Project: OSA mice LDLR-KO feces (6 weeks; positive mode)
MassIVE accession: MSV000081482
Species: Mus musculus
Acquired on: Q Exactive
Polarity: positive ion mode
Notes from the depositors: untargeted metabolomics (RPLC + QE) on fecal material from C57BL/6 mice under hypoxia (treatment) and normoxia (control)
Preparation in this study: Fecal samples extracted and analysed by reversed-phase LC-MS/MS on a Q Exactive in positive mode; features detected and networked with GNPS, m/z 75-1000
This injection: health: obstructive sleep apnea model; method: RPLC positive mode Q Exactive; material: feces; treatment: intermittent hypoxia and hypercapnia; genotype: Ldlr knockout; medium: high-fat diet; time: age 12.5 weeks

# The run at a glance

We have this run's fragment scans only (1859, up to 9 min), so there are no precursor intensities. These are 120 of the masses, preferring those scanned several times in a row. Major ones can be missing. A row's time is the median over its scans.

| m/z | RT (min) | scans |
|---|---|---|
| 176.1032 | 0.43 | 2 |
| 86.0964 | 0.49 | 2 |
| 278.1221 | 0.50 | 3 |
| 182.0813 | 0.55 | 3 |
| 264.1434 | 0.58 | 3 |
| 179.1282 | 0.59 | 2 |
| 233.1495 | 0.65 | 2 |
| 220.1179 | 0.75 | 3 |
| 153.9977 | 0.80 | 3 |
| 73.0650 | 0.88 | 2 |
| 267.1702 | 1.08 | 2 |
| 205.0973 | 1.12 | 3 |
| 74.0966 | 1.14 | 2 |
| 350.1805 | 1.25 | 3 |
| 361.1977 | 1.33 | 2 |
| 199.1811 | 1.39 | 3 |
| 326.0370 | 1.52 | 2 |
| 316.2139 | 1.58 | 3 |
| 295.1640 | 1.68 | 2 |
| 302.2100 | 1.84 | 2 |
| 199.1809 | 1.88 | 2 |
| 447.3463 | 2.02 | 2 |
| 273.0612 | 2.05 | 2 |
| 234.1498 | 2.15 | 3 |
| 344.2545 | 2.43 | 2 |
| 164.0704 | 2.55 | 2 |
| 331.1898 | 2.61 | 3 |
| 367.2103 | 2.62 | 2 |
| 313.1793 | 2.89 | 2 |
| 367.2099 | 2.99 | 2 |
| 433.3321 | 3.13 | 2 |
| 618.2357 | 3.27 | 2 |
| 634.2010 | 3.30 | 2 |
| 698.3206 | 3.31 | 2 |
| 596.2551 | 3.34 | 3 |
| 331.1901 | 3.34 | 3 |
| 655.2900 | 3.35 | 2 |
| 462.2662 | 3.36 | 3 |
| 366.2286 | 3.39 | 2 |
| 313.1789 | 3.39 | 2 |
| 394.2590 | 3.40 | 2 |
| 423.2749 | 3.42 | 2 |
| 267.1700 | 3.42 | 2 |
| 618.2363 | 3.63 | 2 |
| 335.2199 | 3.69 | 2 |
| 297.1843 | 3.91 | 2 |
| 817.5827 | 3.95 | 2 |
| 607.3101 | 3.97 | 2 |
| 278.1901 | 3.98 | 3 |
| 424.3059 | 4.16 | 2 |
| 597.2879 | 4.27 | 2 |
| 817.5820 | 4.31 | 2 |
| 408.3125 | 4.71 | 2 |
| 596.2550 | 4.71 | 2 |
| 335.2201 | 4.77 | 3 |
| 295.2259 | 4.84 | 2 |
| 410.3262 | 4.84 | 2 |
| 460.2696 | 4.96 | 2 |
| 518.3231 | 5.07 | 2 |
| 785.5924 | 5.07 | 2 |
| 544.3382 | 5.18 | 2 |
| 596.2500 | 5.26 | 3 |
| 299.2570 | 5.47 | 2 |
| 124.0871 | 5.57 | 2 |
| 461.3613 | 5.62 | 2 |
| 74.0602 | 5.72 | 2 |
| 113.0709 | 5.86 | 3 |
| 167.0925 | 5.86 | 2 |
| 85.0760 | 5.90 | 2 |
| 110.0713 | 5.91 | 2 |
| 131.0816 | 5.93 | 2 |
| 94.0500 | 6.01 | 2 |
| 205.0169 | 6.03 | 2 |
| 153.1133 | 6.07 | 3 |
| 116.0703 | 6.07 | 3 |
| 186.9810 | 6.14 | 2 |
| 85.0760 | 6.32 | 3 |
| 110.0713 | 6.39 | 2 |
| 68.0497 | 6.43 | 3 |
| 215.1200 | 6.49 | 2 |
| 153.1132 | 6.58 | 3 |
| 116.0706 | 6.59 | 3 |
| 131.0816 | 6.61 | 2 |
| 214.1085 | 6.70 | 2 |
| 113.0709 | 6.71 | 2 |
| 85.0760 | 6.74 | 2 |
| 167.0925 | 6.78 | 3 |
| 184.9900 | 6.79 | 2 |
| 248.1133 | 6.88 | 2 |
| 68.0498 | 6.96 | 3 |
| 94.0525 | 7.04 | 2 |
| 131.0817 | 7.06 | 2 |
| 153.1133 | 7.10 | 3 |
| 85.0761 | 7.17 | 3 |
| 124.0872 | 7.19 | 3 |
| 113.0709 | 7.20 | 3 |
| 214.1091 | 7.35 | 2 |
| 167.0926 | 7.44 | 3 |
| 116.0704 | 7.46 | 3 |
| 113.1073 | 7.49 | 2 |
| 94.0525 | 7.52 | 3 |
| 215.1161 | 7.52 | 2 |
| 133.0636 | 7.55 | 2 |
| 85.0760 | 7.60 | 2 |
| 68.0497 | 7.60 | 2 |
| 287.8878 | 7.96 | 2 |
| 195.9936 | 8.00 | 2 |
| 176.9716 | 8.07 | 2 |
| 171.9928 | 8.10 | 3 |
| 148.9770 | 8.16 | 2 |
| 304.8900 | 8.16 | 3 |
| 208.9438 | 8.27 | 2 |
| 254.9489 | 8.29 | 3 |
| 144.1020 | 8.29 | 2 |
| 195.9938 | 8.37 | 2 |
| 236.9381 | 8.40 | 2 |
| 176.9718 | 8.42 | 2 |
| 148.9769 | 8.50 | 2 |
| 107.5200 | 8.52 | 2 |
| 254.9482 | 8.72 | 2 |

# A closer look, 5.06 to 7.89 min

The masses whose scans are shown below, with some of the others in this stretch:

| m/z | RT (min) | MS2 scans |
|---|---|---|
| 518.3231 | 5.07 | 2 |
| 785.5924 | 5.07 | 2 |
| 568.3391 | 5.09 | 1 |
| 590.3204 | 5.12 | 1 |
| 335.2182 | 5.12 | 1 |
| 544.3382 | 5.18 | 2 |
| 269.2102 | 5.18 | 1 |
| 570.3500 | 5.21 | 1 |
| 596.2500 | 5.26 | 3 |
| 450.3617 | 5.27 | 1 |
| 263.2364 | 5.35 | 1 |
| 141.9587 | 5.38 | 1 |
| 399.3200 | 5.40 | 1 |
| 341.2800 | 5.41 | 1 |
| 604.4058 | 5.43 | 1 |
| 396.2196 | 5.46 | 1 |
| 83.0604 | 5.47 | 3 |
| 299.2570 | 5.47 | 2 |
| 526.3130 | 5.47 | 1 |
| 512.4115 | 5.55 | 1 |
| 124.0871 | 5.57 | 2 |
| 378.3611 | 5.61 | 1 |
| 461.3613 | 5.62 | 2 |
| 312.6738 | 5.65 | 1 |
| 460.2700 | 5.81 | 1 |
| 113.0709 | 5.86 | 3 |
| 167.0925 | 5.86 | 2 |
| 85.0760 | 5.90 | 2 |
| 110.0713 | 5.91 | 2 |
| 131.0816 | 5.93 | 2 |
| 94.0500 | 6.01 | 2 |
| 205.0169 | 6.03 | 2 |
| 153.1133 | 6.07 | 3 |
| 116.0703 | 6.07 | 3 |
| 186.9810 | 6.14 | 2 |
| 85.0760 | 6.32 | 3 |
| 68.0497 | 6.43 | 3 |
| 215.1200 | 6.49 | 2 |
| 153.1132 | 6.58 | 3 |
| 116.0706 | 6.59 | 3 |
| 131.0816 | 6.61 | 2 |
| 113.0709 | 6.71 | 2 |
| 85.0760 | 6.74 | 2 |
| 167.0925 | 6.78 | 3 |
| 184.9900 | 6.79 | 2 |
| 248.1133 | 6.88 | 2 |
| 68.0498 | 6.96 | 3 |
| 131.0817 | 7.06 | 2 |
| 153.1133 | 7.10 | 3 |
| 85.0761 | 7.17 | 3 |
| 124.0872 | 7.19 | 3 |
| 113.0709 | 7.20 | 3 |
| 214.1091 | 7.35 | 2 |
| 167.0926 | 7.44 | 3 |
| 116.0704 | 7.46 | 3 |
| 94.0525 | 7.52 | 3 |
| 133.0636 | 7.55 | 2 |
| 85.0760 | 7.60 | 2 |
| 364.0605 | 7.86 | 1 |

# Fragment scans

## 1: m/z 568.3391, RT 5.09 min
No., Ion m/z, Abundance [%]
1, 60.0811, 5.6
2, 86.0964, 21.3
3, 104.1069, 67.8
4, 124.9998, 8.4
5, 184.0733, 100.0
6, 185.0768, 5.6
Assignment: LPC 22:6, C30H50NO7P, [M+H]+; lysophosphatidylcholine by its class-specific fragments. Double-bond position and branching are not determined.
Fragment ions:
  184.0733 C5H15NO4P+
  124.9998 C2H6O4P+
  104.1069 C5H14NO+
  86.0964 C5H12N+
  60.0811 C3H10N+

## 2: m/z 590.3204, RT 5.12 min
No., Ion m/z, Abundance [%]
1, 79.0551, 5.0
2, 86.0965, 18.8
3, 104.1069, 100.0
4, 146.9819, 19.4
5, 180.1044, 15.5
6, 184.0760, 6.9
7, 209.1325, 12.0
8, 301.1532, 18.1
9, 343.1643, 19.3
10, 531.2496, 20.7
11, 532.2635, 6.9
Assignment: Elutes with scan 1, and the two masses fit one molecule, C30H50NO7P, as [M+H]+ there and [M+Na]+ here. Probably LPC 22:6, C30H50NO7P, as [M+Na]+. This ion alone may not settle the call. (p = 0.75).
Fragment ions:
  531.2496 C27H41NaO7P+ loss of C3H9N
  343.1643 C15H29NaO5P+
  301.1532 C13H27NaO4P+
  209.1325 C16H17+
  184.0760 C12H10NO+
  146.9819 C2H5NaO4P+
  104.1069 C5H14NO+
  86.0965 C5H12N+
  79.0551 C6H7+

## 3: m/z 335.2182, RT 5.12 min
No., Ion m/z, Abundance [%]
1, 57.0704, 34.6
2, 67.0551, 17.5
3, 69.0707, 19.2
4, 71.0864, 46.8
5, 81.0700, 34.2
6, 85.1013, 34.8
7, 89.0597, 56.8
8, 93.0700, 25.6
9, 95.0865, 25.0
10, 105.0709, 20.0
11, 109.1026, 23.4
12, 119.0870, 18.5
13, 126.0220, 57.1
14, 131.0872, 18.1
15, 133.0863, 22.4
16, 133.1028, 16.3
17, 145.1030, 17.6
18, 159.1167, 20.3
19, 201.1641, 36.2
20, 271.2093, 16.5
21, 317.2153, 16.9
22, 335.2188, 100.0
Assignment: Best ion formula, uncertain: C18H32NaO4+. A better scan would help confirm this. (p = 0.66).
Fragment ions:
  335.2188 C18H32NaO4+ precursor
  201.1641 C15H21+
  159.1167 C12H15+
  95.0865 C7H11+
  93.0700 C7H9+
  85.1013 C6H13+
  81.0700 C6H9+
  71.0864 C5H11+
  69.0707 C5H9+
  67.0551 C5H7+
  57.0704 C4H9+

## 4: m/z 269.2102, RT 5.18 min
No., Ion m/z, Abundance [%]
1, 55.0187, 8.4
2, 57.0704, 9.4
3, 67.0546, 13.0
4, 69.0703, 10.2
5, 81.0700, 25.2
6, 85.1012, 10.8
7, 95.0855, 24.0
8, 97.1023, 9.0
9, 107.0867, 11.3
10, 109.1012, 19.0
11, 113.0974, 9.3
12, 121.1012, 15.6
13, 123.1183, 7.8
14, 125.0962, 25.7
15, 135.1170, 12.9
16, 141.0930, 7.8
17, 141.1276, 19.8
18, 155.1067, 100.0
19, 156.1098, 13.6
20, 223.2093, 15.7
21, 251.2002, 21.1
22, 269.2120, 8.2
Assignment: A weak lead: FA 16:2;O, C16H28O3, [M+H]+. (p = 0.54).
Fragment ions:
  269.2120 C16H29O3+ precursor
  251.2002 C16H27O2+ loss of H2O
  155.1067 C9H15O2+ loss of C7H14O
  141.1276 C9H17O+ loss of C7H12O2
  135.1170 C10H15+ loss of C6H14O3
  125.0962 C8H13O+ loss of C8H16O2
  121.1012 C9H13+ loss of C7H16O3
  109.1012 C8H13+ loss of C8H16O3
  95.0855 C7H11+ loss of C9H18O3
  85.1012 C6H13+ loss of C10H16O3
  81.0700 C6H9+ loss of C10H20O3
  69.0703 C5H9+
  67.0546 C5H7+
  57.0704 C4H9+
  55.0187 C3H3O+

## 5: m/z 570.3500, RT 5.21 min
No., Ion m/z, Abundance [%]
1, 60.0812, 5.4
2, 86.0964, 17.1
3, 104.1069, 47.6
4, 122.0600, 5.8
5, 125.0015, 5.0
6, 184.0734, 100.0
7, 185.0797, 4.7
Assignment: Best ion formula, uncertain: C30H51NO7P+. The selected precursor is its M+2 isotope peak. (p = 0.59)

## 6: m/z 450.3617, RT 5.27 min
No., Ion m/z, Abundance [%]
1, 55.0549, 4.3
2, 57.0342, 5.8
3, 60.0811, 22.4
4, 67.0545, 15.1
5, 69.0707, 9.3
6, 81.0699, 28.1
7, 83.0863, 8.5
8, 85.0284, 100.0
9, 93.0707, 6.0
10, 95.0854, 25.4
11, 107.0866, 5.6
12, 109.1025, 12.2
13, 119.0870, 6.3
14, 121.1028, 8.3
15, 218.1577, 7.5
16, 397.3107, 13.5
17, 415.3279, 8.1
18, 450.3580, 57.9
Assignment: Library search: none. Tentative formulas, best first: C24H52NO4S+ 0.14. Small ions: 95.0854 C7H11+, 93.0707 C7H9+, 85.0284 C4H5O2+, 83.0863 C6H11+, 81.0699 C6H9+, 69.0707 C5H9+, 67.0545 C5H7+, 60.0811 C3H10N+, 57.0342 C3H5O+.

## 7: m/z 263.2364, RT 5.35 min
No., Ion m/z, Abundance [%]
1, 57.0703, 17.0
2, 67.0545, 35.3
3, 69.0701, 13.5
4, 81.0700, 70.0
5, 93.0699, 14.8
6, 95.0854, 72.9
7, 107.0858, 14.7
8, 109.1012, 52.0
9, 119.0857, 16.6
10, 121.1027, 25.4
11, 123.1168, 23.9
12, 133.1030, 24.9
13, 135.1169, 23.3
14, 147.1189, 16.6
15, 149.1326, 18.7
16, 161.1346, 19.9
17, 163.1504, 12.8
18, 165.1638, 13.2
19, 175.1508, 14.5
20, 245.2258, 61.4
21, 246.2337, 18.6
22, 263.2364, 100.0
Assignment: Ion formula C18H31O+; adduct and structure open. (p = 1.00). Likely class: Fatty Acyls.
Fragment ions:
  263.2364 C18H31O+ precursor
  246.2337 C18H30+•
  245.2258 C18H29+ loss of H2O
  165.1638 C12H21+ loss of C6H10O
  149.1326 C11H17+ loss of C7H14O
  135.1169 C10H15+ loss of C8H16O
  123.1168 C9H15+ loss of C9H16O
  119.0857 C9H11+ loss of C9H20O
  109.1012 C8H13+ loss of C10H18O
  107.0858 C8H11+ loss of C10H20O
  95.0854 C7H11+ loss of C11H20O
  93.0699 C7H9+ loss of C11H22O
  81.0700 C6H9+ loss of C12H22O
  69.0701 C5H9+ loss of C13H22O
  67.0545 C5H7+ loss of C13H24O
  57.0703 C4H9+

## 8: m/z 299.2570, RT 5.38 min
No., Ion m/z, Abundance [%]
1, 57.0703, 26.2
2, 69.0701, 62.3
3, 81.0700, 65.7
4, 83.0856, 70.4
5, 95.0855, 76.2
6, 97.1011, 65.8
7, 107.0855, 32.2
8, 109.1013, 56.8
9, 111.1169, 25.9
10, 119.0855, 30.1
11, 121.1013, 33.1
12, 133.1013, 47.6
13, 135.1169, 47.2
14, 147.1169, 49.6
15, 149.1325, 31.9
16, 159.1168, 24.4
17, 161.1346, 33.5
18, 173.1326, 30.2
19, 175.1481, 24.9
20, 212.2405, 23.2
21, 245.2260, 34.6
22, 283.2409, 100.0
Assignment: Likely formula C18H34O3 ([M+H]+, ion C18H35O3+). (p = 0.84).
Fragment ions:
  245.2260 C18H29+ loss of 3 H2O
  159.1168 C12H15+
  149.1325 C11H17+
  147.1169 C11H15+
  135.1169 C10H15+
  133.1013 C10H13+
  121.1013 C9H13+
  119.0855 C9H11+
  111.1169 C8H15+ loss of C10H20O3
  109.1013 C8H13+ loss of C10H22O3
  107.0855 C8H11+
  97.1011 C7H13+
  95.0855 C7H11+
  83.0856 C6H11+
  81.0700 C6H9+
  69.0701 C5H9+
  57.0703 C4H9+

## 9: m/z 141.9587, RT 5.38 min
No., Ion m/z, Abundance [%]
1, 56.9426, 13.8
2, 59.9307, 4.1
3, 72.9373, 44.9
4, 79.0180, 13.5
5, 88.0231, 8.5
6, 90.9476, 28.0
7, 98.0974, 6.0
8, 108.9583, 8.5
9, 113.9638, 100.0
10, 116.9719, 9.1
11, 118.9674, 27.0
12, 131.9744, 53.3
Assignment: Likely inorganic or metal-containing ion. (p = 0.80)

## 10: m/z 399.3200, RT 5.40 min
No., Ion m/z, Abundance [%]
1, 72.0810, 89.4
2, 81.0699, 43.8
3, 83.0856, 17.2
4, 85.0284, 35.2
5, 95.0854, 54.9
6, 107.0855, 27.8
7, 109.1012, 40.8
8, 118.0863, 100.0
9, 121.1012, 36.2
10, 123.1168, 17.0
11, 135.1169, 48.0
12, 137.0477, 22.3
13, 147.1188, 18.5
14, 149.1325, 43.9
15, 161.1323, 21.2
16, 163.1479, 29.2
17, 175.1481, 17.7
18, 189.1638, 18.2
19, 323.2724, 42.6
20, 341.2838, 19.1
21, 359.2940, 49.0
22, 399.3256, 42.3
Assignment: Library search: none. Tentative formulas, best first: C22H43N2O4+ 0.18. Small ions: 163.1479 C12H19+, 161.1323 C12H17+, 149.1325 C11H17+, 135.1169 C10H15+, 123.1168 C9H15+, 121.1012 C9H13+, 118.0863 C5H12NO2+, 109.1012 C8H13+, 107.0855 C8H11+, 95.0854 C7H11+, 85.0284 C4H5O2+, 83.0856 C6H11+, 81.0699 C6H9+, 72.0810 C4H10N+.

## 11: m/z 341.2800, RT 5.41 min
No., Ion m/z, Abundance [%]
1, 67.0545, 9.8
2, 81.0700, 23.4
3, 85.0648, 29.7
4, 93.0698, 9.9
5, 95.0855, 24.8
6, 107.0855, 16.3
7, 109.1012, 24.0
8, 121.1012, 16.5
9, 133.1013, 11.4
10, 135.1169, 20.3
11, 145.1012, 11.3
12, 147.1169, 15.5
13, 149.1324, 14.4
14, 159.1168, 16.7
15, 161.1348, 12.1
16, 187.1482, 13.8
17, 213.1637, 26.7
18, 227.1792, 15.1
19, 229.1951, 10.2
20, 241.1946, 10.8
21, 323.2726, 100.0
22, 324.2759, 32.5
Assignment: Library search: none. No confident formula. Small ions: 149.1324 C11H17+, 147.1169 C11H15+, 135.1169 C10H15+, 133.1013 C10H13+, 121.1012 C9H13+, 109.1012 C8H13+, 107.0855 C8H11+, 95.0855 C7H11+, 93.0698 C7H9+, 81.0700 C6H9+, 67.0545 C5H7+.

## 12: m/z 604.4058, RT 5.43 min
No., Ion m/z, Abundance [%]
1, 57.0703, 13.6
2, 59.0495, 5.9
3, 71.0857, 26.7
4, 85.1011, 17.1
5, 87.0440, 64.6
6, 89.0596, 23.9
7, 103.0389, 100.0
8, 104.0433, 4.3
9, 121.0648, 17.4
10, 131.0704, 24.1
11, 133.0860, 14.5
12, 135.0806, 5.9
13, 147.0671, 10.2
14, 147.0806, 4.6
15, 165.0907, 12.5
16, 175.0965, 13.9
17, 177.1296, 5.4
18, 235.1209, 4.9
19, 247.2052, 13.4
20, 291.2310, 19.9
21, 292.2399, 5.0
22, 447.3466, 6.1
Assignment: [M+NH4]+ of C31H54O10; a weak lead is CCCCCCCCCc1ccc(OCCOCCOCCOCCOCCOCCOCCOCC(=O)O)cc1 or something close to it. (p = 0.52). Likely class: Phenol ethers.
Structure candidates for C31H54O10 [M+NH4]+, most likely first:
  CCCCCCCCCc1ccc(OCCOCCOCCOCCOCCOCCOCCOCC(=O)O)cc1 39%
  CCC(C)CCC(CC)c1ccc(OCCOCCOCCOCCOCCOCCOCCOCC(=O)O)cc1 5%
  CCCCCCC(C)(C)c1ccc(OCCOCCOCCOCCOCCOCCOCCOCC(=O)O)cc1 (in silico) 3%
  other 53%
Fragment ions:
  447.3466 C28H47O4+
  291.2310 C19H31O2+
  247.2052 C17H27O+
  175.0965 C8H15O4+
  165.0907 C10H13O2+
  147.0806 C10H11O+
  135.0806 C9H11O+
  133.0860 C6H13O3+
  131.0704 C6H11O3+
  121.0648 C8H9O+
  103.0389 C4H7O3+
  89.0596 C4H9O2+
  87.0440 C4H7O2+
  85.1011 C6H13+
  71.0857 C5H11+
  59.0495 C3H7O+
  57.0703 C4H9+

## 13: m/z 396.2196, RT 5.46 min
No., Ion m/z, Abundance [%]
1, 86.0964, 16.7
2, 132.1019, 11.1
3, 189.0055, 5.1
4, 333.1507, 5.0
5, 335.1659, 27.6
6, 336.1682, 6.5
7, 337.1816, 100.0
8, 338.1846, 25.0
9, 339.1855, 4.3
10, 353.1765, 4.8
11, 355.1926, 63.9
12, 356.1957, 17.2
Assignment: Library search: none. Tentative formulas, best first: C21H34NO4S+ 0.65. The first would be C21H33NO4S as [M+H]+. Under C21H34NO4S+: assigned product ions: 355.1926 C19H31O4S+, 353.1765 C19H29O4S+, 337.1816 C19H29O3S+, 335.1659 C19H27O3S+, 333.1507 C19H25O3S+, 132.1019 C6H14NO2+, 86.0964 C5H12N+.

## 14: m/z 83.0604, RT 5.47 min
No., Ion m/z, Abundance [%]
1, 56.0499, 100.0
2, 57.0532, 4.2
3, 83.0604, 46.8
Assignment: Likely formula C4H6N2 ([M+H]+, ion C4H7N2+). (p = 0.83).
Structure candidates for C4H6N2 [M+H]+, most likely first:
  Fomepizole, Cc1cn[nH]c1 15%
  4-methylimidazole, Cc1cnc[nH]1 8%
  1-Methylimidazole, Cn1ccnc1 8%
  2-Methylimidazole, Cc1ncc[nH]1 4%
  other 65%
Fragment ions:
  83.0604 C4H7N2+ precursor
  56.0499 C3H6N+ loss of HCN

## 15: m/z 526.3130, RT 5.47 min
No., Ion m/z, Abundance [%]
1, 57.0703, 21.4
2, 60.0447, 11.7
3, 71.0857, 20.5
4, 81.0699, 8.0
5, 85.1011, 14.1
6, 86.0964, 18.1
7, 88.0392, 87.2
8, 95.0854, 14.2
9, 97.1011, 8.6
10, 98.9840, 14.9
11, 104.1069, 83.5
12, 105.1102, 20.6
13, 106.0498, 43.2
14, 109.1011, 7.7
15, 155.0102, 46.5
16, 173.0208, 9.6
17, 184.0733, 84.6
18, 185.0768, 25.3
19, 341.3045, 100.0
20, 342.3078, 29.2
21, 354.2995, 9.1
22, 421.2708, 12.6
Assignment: A weak lead: LPS 18:0, C24H48NO9P, [M+H]+. A better scan would help confirm this. (p = 0.63).
Fragment ions:
  421.2708 C21H42O6P+ loss of C3H7NO3
  354.2995 C21H40NO3+ loss of C3H9O6P
  341.3045 C21H41O3+ loss of C3H8NO6P
  184.0733 C5H15NO4P+
  173.0208 C3H10O6P+
  155.0102 C3H8O5P+
  109.1011 C8H13+
  106.0498 C3H8NO3+
  104.1069 C5H14NO+
  98.9840 H4O4P+
  97.1011 C7H13+
  95.0854 C7H11+
  88.0392 C3H6NO2+
  86.0964 C5H12N+
  85.1011 C6H13+
  81.0699 C6H9+
  71.0857 C5H11+
  60.0447 C2H6NO+
  57.0703 C4H9+

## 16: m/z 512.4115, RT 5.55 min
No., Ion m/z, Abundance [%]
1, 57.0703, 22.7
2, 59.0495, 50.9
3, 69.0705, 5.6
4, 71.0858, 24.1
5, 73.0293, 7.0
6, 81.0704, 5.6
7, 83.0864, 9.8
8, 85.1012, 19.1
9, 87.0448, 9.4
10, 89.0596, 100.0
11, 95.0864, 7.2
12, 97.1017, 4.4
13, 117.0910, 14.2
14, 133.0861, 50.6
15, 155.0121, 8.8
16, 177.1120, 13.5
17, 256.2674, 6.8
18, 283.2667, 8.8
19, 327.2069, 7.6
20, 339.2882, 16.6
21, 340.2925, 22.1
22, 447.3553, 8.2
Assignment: [M+NH4]+ of C26H54O8; a weak lead is Dodecylheptaglycol, CCCCCCCCCCCCOCCOCCOCCOCCOCCOCCOCCO or something close to it. (p = 0.52).
Fragment ions:
  177.1120 C8H17O4+
  133.0861 C6H13O3+
  117.0910 C6H13O2+
  97.1017 C7H13+
  95.0864 C7H11+
  89.0596 C4H9O2+
  87.0448 C4H7O2+
  85.1012 C6H13+
  83.0864 C6H11+
  81.0704 C6H9+
  73.0293 C3H5O2+
  71.0858 C5H11+
  69.0705 C5H9+
  59.0495 C3H7O+
  57.0703 C4H9+

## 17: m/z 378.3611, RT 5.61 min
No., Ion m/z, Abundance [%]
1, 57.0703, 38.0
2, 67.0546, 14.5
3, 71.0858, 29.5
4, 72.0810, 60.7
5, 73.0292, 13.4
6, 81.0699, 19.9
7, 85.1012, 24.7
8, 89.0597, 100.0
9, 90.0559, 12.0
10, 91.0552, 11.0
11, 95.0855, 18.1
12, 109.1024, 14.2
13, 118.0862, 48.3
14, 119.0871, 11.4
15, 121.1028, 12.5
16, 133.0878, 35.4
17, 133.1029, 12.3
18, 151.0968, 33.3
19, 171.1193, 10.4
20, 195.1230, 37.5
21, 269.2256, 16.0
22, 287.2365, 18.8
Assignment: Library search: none. No confident formula. Small ions: 118.0862 C5H12NO2+, 95.0855 C7H11+, 91.0552 C7H7+, 90.0559 C3H8NO2+, 89.0597 C4H9O2+, 85.1012 C6H13+, 81.0699 C6H9+, 73.0292 C3H5O2+, 72.0810 C4H10N+, 71.0858 C5H11+, 67.0546 C5H7+, 57.0703 C4H9+.

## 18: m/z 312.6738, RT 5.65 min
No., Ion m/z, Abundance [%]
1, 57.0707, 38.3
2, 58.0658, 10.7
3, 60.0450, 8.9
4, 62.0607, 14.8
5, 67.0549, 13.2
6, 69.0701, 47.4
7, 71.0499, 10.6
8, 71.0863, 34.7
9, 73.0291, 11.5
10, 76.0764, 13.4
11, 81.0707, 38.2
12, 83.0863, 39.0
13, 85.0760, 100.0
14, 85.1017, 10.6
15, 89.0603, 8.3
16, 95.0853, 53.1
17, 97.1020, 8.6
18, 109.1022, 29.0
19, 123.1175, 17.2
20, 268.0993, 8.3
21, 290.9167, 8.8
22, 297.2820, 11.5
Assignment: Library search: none. No confident formula. Small ions: 97.1020 C7H13+, 95.0853 C7H11+, 89.0603 C4H9O2+, 85.1017 C6H13+, 85.0760 C4H9N2+, 83.0863 C6H11+, 81.0707 C6H9+, 76.0764 C3H10NO+, 73.0291 C3H5O2+, 71.0863 C5H11+, 71.0499 C4H7O+, 69.0701 C5H9+, 67.0549 C5H7+, 62.0607 C2H8NO+, 60.0450 C2H6NO+, 58.0658 C3H8N+, 57.0707 C4H9+.

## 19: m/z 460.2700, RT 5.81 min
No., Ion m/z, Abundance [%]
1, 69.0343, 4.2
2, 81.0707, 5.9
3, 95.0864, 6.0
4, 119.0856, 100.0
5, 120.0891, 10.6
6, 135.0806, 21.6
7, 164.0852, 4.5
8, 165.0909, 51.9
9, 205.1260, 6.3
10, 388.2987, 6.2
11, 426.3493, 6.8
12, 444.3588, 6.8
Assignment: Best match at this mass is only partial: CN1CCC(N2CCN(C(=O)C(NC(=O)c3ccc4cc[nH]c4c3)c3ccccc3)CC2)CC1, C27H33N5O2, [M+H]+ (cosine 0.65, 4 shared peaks). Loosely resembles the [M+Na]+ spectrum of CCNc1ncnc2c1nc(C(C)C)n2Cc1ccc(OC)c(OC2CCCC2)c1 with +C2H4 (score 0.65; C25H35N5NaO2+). No confident formula. Small ions: 119.0856 C9H11+, 95.0864 C7H11+, 81.0707 C6H9+.

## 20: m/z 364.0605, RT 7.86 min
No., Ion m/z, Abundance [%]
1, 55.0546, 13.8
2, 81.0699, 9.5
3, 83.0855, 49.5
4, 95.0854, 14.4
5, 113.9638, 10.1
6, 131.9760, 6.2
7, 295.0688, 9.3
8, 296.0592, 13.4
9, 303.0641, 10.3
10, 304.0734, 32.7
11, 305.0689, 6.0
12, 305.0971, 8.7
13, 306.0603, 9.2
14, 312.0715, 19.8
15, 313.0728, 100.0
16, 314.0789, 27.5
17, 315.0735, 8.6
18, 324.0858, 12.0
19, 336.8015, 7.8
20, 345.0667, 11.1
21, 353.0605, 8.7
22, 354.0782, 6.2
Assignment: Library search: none. No confident formula. Small ions: 95.0854 C7H11+, 83.0855 C6H11+, 81.0699 C6H9+, 55.0546 C4H7+.

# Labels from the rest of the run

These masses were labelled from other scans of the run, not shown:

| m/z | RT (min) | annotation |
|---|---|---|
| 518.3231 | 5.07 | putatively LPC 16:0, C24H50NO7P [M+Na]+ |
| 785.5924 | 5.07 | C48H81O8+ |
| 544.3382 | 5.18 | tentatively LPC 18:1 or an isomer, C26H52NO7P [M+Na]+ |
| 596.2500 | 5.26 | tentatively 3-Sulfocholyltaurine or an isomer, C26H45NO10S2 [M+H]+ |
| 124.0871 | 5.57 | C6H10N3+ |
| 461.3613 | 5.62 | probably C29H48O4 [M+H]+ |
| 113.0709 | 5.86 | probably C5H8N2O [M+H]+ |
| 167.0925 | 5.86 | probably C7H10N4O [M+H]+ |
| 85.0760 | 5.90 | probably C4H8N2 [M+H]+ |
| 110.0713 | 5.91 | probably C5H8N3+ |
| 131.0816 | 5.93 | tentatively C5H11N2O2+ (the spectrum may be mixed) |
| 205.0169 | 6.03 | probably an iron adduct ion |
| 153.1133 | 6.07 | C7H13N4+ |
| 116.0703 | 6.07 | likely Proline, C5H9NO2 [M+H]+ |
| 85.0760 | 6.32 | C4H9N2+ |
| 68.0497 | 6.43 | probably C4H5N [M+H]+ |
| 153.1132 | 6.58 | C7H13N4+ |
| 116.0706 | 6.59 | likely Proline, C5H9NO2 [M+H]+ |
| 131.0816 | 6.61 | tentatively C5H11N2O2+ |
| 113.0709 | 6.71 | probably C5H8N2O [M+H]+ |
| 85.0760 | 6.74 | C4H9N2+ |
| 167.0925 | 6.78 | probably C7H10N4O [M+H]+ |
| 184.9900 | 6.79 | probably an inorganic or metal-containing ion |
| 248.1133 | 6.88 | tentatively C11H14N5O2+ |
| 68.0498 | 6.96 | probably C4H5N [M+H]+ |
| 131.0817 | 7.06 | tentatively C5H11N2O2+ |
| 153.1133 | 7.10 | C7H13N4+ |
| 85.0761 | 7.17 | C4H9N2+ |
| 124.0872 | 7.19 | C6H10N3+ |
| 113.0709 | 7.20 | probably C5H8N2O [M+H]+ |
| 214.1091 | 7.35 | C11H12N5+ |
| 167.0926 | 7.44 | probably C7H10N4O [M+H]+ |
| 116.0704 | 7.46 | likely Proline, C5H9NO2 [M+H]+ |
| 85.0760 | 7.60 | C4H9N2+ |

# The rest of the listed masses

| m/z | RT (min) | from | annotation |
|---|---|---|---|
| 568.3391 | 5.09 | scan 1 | LPC 22:6, C30H50NO7P [M+H]+ |
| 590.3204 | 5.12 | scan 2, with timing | probably [M+Na]+ of the molecule that gives 568.3391 (LPC 22:6) |
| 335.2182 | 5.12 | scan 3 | tentatively C18H32NaO4+ |
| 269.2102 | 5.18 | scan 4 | tentatively FA 16:2;O, C16H28O3 [M+H]+ |
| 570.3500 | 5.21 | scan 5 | perhaps an isotope peak of C30H51NO7P+ |
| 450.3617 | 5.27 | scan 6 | not assigned |
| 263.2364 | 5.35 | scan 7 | C18H31O+ |
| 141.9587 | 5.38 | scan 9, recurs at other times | probably an inorganic or metal-containing ion (perhaps background, or a peak's tail) |
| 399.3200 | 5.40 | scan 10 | not assigned |
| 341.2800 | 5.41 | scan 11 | not assigned |
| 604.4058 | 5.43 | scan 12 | tentatively CCCCCCCCCc1ccc(OCCOCCOCCOCCOCCOCCOCCOCC(=O)O)cc1 or an isomer, C31H54O10 [M+NH4]+, usually a lab contaminant |
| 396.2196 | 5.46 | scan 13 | not assigned |
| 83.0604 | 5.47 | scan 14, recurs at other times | probably C4H6N2 [M+H]+ (perhaps background, or a peak's tail) |
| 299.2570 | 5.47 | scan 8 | probably C18H34O3 [M+H]+ |
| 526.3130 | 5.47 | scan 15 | tentatively LPS 18:0, C24H48NO9P [M+H]+ |
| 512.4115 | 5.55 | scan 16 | tentatively Dodecylheptaglycol or an isomer, C26H54O8 [M+NH4]+, usually a lab contaminant |
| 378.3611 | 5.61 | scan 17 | not assigned |
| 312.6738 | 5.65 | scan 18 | not assigned |
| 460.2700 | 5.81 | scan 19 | not assigned |
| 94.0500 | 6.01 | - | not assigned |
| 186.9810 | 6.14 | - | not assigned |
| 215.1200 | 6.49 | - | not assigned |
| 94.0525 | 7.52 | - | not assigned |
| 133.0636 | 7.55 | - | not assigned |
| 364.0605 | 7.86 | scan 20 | not assigned |

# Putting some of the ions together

- At 5.09 min, 2 masses probably come from one molecule, LPC 22:6 (C30H50NO7P): 568.3391 [M+H]+ and 590.3204 [M+Na]+.